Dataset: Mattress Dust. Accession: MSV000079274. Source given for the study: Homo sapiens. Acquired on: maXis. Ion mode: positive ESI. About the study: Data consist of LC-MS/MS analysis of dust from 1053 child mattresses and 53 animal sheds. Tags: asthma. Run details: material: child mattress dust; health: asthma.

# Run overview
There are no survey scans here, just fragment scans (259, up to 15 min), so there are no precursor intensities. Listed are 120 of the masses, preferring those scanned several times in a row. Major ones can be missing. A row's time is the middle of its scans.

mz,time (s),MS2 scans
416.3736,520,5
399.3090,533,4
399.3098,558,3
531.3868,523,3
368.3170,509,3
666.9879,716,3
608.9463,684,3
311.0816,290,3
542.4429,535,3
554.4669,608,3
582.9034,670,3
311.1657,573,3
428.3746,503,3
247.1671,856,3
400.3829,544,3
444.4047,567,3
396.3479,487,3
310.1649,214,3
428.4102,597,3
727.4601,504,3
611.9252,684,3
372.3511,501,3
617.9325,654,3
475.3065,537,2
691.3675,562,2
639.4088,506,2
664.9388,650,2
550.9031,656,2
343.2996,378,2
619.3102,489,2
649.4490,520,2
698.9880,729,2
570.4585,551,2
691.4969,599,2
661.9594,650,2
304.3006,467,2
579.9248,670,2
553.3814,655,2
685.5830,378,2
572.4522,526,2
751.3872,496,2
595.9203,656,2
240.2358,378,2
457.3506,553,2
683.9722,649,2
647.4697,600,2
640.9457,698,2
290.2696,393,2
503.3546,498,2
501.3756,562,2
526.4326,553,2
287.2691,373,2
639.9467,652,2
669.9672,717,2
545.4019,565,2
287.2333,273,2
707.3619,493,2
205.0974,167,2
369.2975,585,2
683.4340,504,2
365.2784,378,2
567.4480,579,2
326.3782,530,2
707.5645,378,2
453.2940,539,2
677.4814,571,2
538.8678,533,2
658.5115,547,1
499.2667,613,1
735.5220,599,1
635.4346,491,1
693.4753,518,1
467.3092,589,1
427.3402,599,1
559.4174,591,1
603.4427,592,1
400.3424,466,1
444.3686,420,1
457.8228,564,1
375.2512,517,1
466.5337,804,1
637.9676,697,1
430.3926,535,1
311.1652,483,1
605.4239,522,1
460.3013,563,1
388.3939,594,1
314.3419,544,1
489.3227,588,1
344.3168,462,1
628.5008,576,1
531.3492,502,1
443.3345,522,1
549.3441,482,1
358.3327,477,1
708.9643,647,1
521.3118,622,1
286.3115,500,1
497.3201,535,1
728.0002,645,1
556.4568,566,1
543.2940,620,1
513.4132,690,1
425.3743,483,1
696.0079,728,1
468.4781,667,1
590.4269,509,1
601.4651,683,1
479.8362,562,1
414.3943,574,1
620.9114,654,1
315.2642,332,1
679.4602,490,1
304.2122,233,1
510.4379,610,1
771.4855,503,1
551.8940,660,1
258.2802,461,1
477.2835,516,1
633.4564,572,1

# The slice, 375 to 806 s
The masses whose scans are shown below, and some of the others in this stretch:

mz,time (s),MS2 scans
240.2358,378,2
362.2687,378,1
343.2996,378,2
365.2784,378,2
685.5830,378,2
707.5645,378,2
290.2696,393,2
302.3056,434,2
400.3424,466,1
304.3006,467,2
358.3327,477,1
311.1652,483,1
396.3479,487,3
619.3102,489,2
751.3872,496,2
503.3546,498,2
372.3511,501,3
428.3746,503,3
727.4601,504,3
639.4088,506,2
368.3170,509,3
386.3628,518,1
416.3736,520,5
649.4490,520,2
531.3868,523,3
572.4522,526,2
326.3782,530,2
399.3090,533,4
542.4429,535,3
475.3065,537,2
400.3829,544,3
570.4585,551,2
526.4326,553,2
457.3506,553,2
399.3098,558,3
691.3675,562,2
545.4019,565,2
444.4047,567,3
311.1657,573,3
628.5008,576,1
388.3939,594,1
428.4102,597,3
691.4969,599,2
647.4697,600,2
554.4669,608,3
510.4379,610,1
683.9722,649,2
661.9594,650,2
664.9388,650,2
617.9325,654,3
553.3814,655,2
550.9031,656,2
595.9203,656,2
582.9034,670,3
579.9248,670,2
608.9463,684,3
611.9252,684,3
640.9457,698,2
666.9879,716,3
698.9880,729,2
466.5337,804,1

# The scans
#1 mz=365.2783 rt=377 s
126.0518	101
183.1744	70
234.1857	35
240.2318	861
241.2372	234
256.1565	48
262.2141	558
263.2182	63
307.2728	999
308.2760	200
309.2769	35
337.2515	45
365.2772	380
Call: [M+Na]+ of C19H38N2O3: Lauramidopropyl betaine, CCCCCCCCCCCC(=O)NCCC[N+](C)(C)CC(=O)[O-], or an isomer much like it. Confidence 0.97. Likely class: Carboxylic acids and derivatives.
Peak assignments:
  365.2772 = precursor
  240.2318 = C15H30NO+
  183.1744 = C12H23O+
  126.0518 = C4H9NNaO2+

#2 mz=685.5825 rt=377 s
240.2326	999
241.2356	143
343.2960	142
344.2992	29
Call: Composition C38H77N4O6+; not identified further. Confidence 0.97.
Peak assignments:
  240.2326 = C15H30NO+

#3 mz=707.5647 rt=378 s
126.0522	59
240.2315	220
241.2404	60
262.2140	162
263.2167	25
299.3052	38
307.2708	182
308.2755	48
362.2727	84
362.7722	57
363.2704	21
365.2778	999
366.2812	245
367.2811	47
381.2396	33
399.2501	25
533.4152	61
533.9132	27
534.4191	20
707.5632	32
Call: Elutes with scan 1, and together they fit one molecule, C19H38N2O3, as [M+Na]+ there and [2M+Na]+ here. That would make the ion C38H76N4NaO6+.
Peak assignments:
  707.5632 = precursor
  533.4152 = C31H58NaO5+
  241.2404 = C13H29N4+
  240.2315 = C15H30NO+

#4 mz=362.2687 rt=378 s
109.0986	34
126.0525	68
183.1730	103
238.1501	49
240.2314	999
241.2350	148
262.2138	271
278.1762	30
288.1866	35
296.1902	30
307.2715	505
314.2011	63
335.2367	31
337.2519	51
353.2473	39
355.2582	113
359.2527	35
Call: Composition C20H37NNaO3+; not identified further. Another ion of the same compound would help confirm this. Confidence 0.91.
Peak assignments:
  240.2314 = C15H30NO+
  183.1730 = C12H23O+
  126.0525 = C4H9NNaO2+

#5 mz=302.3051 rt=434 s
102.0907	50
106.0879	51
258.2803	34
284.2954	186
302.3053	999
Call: Composition C18H40NO2+; not identified further. Confidence 1.00.
Peak assignments:
  302.3053 = precursor
  284.2954 = C18H38NO+ loss of H2O
  258.2803 = C16H36NO+ loss of C2H4O

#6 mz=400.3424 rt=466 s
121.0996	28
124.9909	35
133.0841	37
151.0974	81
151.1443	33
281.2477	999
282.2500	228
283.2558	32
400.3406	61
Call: Ion C23H46NO4+, likely [M]+ of C23H46NO4; structure open. Confidence 0.96.
Possible structures for C23H46NO4 [M]+ (probability):
  CCCCCCC=CCCCCCCCC(=O)OCC[N+](C)(CCO)CCO, p=0.25
  2-[(3S)-3-acetyloxyhexadecanoyl]oxyethyl-trimethylazanium, CCCCCCCCCCCCCC(CC(=O)OCC[N+](C)(C)C)OC(C)=O, p=0.09
  something else, p=0.66
Peak assignments:
  400.3406 = precursor
  281.2477 = C18H33O2+
  151.0974 = C6H15O4+

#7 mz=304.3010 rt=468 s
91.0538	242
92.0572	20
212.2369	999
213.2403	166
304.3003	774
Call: [M]+ of C21H38N: Benzododecinium, CCCCCCCCCCCC[N+](C)(C)Cc1ccccc1, or an isomer much like it. Confidence 0.97. Likely class: Benzene and substituted derivatives.
Peak assignments:
  304.3003 = precursor
  212.2369 = C14H30N+ loss of C7H8
  91.0538 = C7H7+

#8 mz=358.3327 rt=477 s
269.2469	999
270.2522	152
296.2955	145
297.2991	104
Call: Composition C21H44NO3+; not identified further. Confidence 0.99.
Peak assignments:
  296.2955 = C19H38NO+ loss of C2H6O2
  269.2469 = C17H33O2+ loss of C4H11NO

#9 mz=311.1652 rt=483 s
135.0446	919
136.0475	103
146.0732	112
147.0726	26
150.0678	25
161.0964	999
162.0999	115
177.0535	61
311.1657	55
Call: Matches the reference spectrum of Avobenzone. Formula C20H22O3, ion [M+H]+, structure COc1ccc(C(=O)CC(=O)c2ccc(C(C)(C)C)cc2)cc1.
Peak assignments:
  311.1657 = precursor
  177.0535 = C10H9O3+ from *C(=O)CC(=O)c1ccc(OC)cc1
  161.0964 = C11H13O+ from *C(=O)c1ccc(C(C)(C)C)cc1
  135.0446 = C8H7O2+ methylenedioxybenzyl or methoxybenzoyl

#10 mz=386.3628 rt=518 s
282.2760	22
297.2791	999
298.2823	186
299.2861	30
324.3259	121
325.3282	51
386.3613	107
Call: Composition C23H48NO3+; not identified further. Confidence 0.91. Likely class: Fatty Acyls.
Peak assignments:
  386.3613 = precursor
  324.3259 = C21H42NO+ loss of C2H6O2
  297.2791 = C19H37O2+ loss of C4H11NO

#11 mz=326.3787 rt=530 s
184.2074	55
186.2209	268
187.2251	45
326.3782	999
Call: [M]+ of C22H48N: Didecyl-dimethylammonium, CCCCCCCCCC[N+](C)(C)CCCCCCCCCC, or an isomer much like it. Confidence 0.96. Likely class: Organonitrogen compounds.
Peak assignments:
  326.3782 = precursor
  186.2209 = C12H28N+
  184.2074 = C12H26N+

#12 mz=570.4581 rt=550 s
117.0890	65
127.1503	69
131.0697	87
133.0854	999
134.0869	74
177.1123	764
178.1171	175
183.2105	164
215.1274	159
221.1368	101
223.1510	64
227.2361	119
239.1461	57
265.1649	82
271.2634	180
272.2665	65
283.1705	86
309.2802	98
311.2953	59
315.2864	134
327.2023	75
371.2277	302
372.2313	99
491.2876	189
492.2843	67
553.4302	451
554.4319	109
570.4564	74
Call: Ion C29H64NO9+, likely [M+NH4]+ of C29H60O9; structure open. Confidence 0.98.
Possible structures for C29H60O9 [M+NH4]+ (probability):
  CCCCCCCCCCCCCOCCOCCOCCOCCOCCOCCOCCOCCO, p=0.28
  CC(C)CCCCCCCCCCOCCOCCOCCOCCOCCOCCOCCOCCO, p=0.10
  something else, p=0.62
Peak assignments:
  570.4564 = precursor
  553.4302 = C29H61O9+ loss of NH3
  371.2277 = C16H35O9+
  327.2023 = C14H31O8+
  311.2953 = C20H39O2+
  309.2802 = C20H37O2+
  271.2634 = C17H35O2+
  265.1649 = C12H25O6+
  239.1461 = C10H23O6+
  227.2361 = C15H31O+
  221.1368 = C10H21O5+
  215.1274 = C11H19O4+
  183.2105 = C13H27+
  177.1123 = C8H17O4+
  133.0854 = C6H13O3+
  131.0697 = C6H11O3+

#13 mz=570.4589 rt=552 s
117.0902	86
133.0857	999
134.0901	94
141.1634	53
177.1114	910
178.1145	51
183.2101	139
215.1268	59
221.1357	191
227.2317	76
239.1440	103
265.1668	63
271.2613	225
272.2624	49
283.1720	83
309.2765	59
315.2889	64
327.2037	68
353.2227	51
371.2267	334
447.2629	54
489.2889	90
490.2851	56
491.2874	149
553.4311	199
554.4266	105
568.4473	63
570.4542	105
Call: Ion C29H64NO9+, likely [M+NH4]+ of C29H60O9; structure open. Confidence 0.98. Likely class: Organooxygen compounds.
Possible structures for C29H60O9 [M+NH4]+ (probability):
  CCCCCCCCCCCCCOCCOCCOCCOCCOCCOCCOCCOCCO, p=0.28
  CC(C)CCCCCCCCCCOCCOCCOCCOCCOCCOCCOCCOCCO, p=0.10
  something else, p=0.62
Peak assignments:
  554.4266 = C28H60NO9+ loss of CH4
  553.4311 = C29H61O9+ loss of NH3
  371.2267 = C16H35O9+
  327.2037 = C14H31O8+
  309.2765 = C20H37O2+
  271.2613 = C17H35O2+
  239.1440 = C17H19O+
  221.1357 = C10H21O5+
  215.1268 = C11H19O4+
  183.2101 = C13H27+
  177.1114 = C8H17O4+
  141.1634 = C10H21+
  133.0857 = C6H13O3+
  117.0902 = C6H13O2+

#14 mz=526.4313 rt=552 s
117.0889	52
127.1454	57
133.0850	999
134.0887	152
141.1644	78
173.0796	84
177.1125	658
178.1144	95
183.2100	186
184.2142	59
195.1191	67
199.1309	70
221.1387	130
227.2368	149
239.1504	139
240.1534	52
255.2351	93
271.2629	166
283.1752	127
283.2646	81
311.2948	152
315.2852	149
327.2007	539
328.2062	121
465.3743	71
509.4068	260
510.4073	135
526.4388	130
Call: Ion C27H60NO8+, likely [M+NH4]+ of C27H56O8; structure open. Confidence 0.99. Likely class: Organooxygen compounds.
Possible structures for C27H56O8 [M+NH4]+ (probability):
  CCCCCCCCCCCCCOCCOCCOCCOCCOCCOCCOCCO, p=0.23
  CC(C)CCCCCCCCCCOCCOCCOCCOCCOCCOCCOCCO, p=0.15
  something else, p=0.62
Peak assignments:
  509.4068 = C27H57O8+ loss of NH3
  465.3743 = C25H53O7+ loss of C2H7NO
  327.2007 = C14H31O8+
  283.2646 = C18H35O2+
  283.1752 = C12H27O7+
  271.2629 = C17H35O2+
  239.1504 = C10H23O6+
  227.2368 = C15H31O+
  199.1309 = C11H19O3+
  183.2100 = C13H27+
  173.0796 = C8H13O4+
  141.1644 = C10H21+

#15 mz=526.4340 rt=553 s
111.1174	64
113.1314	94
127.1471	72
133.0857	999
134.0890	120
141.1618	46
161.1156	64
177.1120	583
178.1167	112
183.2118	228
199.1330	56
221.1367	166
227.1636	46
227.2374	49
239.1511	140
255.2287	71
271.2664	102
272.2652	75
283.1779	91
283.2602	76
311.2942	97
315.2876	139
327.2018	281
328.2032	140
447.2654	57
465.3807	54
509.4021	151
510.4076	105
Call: Ion C27H60NO8+, likely [M+NH4]+ of C27H56O8; structure open. Confidence 0.98. Likely class: Organooxygen compounds.
Possible structures for C27H56O8 [M+NH4]+ (probability):
  CCCCCCCCCCCCCOCCOCCOCCOCCOCCOCCOCCO, p=0.23
  CC(C)CCCCCCCCCCOCCOCCOCCOCCOCCOCCOCCO, p=0.15
  something else, p=0.62
Peak assignments:
  509.4021 = C27H57O8+ loss of NH3
  465.3807 = C25H53O7+ loss of C2H7NO
  327.2018 = C14H31O8+
  283.2602 = C18H35O2+
  255.2287 = C16H31O2+
  227.2374 = C15H31O+
  227.1636 = C13H23O3+
  199.1330 = C11H19O3+
  183.2118 = C13H27+
  161.1156 = C8H17O3+
  141.1618 = C10H21+
  127.1471 = C9H19+
  113.1314 = C8H17+
  111.1174 = C8H15+

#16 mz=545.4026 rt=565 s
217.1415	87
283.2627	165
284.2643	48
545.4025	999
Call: Ion C28H58NaO8+, likely [M+Na]+ of C28H58O8; structure open. Another ion of the same compound would help confirm this. Confidence 0.90.
Peak assignments:
  545.4025 = precursor
  283.2627 = C18H35O2+
  217.1415 = C11H21O4+

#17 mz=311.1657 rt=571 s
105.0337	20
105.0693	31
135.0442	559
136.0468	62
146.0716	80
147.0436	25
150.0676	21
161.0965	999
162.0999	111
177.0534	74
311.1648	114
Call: [M+H]+, C20H22O3, O=C(CC(=O)c1ccc(OC)cc1)c1ccc(C(C)(C)C)cc1, Avobenzone [level 2]. Belongs to Phenylpropanoids and polyketides / Linear 1,3-diarylpropanoids.
Peak assignments:
  311.1648 = precursor
  177.0534 = C10H9O3+ from *C(=O)CC(=O)c1ccc(OC)cc1
  161.0965 = C11H13O+ from *C(=O)c1ccc(C(C)(C)C)cc1
  135.0442 = C8H7O2+ methylenedioxybenzyl or methoxybenzoyl
  105.0337 = C7H5O+ benzoyl

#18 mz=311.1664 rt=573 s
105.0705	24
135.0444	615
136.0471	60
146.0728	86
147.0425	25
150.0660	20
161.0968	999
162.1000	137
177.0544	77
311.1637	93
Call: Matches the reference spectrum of Avobenzone. Formula C20H22O3, ion [M+H]+, structure c1cc(C(=O)CC(=O)c2ccc(OC)cc2)ccc1C(C)(C)C.
Peak assignments:
  311.1637 = precursor
  177.0544 = C10H9O3+ from *C(=O)CC(=O)c1ccc(OC)cc1
  161.0968 = C11H13O+ from *C(=O)c1ccc(C(C)(C)C)cc1
  135.0444 = C8H7O2+ methylenedioxybenzyl or methoxybenzoyl

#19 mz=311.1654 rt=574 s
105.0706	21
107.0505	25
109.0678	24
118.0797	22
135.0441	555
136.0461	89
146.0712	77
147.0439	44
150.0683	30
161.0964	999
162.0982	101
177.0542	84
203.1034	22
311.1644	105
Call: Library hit: Avobenzone; C20H22O3; [M+H]+; COc1ccc(C(=O)CC(=O)c2ccc(C(C)(C)C)cc2)cc1.
Peak assignments:
  311.1644 = precursor
  177.0542 = C10H9O3+ from *C(=O)CC(=O)c1ccc(OC)cc1
  161.0964 = C11H13O+ from *C(=O)c1ccc(C(C)(C)C)cc1
  135.0441 = C8H7O2+ methylenedioxybenzyl or methoxybenzoyl
  107.0505 = C7H7O+ from *c1ccc(OC)cc1

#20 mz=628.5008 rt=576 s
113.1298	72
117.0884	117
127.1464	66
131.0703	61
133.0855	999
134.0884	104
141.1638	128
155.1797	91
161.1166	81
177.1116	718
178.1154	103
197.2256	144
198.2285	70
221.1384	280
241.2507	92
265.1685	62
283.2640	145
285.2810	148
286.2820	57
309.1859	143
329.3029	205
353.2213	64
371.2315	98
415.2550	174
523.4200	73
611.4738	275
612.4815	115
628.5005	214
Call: Ion C32H70NO10+, likely [M+NH4]+ of C32H66O10; structure open. Confidence 0.98. Likely class: Organooxygen compounds.
Possible structures for C32H66O10 [M+NH4]+ (probability):
  CCCCCCCCCCCCCCOCCOCCOCCOCCOCCOCCOCCOCCOCCO, p=0.49
  something else, p=0.51
Peak assignments:
  628.5005 = precursor
  611.4738 = C32H67O10+ loss of NH3
  523.4200 = C28H59O8+
  415.2550 = C18H39O10+
  371.2315 = C16H35O9+
  329.3029 = C20H41O3+
  285.2810 = C18H37O2+
  283.2640 = C18H35O2+
  241.2507 = C16H33O+
  221.1384 = C10H21O5+
  197.2256 = C14H29+
  177.1116 = C8H17O4+
  161.1166 = C8H17O3+
  155.1797 = C11H23+
  141.1638 = C10H21+
  133.0855 = C6H13O3+
  131.0703 = C6H11O3+
  127.1464 = C9H19+

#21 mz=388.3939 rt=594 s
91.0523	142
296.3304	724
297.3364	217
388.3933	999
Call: [M]+ of C27H50N: N-Benzyldimethylstearyl ammonium, CCCCCCCCCCCCCCCCCC[N+](C)(C)Cc1ccccc1, or an isomer much like it. Confidence 0.94.
Peak assignments:
  388.3933 = precursor
  296.3304 = C20H42N+ loss of C7H8
  91.0523 = C7H7+

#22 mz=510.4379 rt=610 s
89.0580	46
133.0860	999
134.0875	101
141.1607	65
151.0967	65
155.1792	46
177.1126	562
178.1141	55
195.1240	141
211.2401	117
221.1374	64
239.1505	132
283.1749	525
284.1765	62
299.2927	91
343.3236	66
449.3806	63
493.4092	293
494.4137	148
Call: Ion C27H60NO7+, likely [M+NH4]+ of C27H56O7; structure open. Confidence 0.96. Likely class: Organooxygen compounds.
Possible structures for C27H56O7 [M+NH4]+ (probability):
  CCCCCCCCCCCCCCCOCCOCCOCCOCCOCCOCCO, p=0.45
  something else, p=0.55
Peak assignments:
  493.4092 = C27H57O7+ loss of NH3
  449.3806 = C25H53O6+ loss of C2H7NO
  283.1749 = C12H27O7+
  239.1505 = C10H23O6+
  211.2401 = C15H31+
  195.1240 = C8H19O5+
  155.1792 = C11H23+
  151.0967 = C6H15O4+

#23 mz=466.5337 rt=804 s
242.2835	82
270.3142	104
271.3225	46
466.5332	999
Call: Composition C32H68N+; not identified further. Confidence 0.99. Likely class: Organonitrogen compounds.
Peak assignments:
  466.5332 = precursor
  270.3142 = C18H40N+
  242.2835 = C16H36N+

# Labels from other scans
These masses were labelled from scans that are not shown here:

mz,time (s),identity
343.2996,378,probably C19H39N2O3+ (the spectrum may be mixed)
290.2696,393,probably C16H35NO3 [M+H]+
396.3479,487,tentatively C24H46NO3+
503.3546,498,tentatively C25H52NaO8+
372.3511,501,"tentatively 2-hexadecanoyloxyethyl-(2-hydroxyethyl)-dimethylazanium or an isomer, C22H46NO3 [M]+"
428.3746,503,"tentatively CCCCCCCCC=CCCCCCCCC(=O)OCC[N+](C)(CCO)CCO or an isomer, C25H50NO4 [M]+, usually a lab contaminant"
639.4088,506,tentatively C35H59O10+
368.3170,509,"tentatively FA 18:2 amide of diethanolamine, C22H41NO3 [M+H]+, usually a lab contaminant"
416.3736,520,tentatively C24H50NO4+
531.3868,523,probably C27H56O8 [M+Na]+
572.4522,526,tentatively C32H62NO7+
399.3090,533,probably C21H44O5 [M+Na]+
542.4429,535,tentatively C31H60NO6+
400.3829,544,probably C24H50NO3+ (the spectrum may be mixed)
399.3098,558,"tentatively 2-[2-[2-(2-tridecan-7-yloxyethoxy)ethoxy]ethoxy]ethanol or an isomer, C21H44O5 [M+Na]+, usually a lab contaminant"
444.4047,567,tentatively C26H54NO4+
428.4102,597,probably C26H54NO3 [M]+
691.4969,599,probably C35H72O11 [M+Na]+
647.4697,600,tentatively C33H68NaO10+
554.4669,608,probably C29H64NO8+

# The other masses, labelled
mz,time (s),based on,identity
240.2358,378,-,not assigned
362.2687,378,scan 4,probably C20H37NNaO3+
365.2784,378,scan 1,"Lauramidopropyl betaine or an isomer, C19H38N2O3 [M+Na]+, usually a lab contaminant"
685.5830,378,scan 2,C38H77N4O6+
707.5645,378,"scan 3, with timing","probably [2M+Na]+ of the molecule that gives 365.2784 (Lauramidopropyl betaine or an isomer), usually a lab contaminant"
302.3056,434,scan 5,C18H40NO2+
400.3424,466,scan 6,probably C23H46NO4 [M]+
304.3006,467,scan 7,"Benzododecinium or an isomer, C21H38N [M]+, usually a lab contaminant"
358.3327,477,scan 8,C21H44NO3+
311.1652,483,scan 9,"putatively Avobenzone, C20H22O3 [M+H]+"
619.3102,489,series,"likely an ethoxylated polymer, one of a series with steps of C2H4O"
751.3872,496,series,"likely an ethoxylated polymer, one of a series with steps of C2H4O"
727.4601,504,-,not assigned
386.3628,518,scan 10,C23H48NO3+
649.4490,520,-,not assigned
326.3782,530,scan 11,"Didecyl-dimethylammonium or an isomer, C22H48N [M]+, usually a lab contaminant"
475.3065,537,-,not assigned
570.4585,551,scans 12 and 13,probably C29H60O9 [M+NH4]+
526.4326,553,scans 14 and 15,probably C27H56O8 [M+NH4]+
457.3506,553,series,"likely an ethoxylated polymer, one of a series with steps of C2H4O"
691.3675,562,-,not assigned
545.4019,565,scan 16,"probably C28H58O8 [M+Na]+, in a PEG-type series, so probably a contaminant"
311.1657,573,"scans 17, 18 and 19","putatively Avobenzone, C20H22O3 [M+H]+"
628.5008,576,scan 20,probably C32H66O10 [M+NH4]+
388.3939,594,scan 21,"N-Benzyldimethylstearyl ammonium or an isomer, C27H50N [M]+, usually a lab contaminant"
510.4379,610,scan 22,probably C27H56O7 [M+NH4]+
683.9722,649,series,"likely an ethoxylated polymer, one of a series with steps of C2H4O"
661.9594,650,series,"likely an ethoxylated polymer, one of a series with steps of C2H4O"
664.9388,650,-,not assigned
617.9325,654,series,"likely an ethoxylated polymer, one of a series with steps of C2H4O"
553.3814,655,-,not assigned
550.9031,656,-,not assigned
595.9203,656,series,"likely an ethoxylated polymer, one of a series with steps of C2H4O"
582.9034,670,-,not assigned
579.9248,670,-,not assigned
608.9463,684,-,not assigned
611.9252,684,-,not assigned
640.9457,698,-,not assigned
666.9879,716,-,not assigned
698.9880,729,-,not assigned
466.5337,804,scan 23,C32H68N+

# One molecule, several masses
- At 378 s, 2 masses probably come from one molecule, Lauramidopropyl betaine or an isomer (C19H38N2O3), usually a lab contaminant: 365.2784 [M+Na]+ and 707.5645 [2M+Na]+.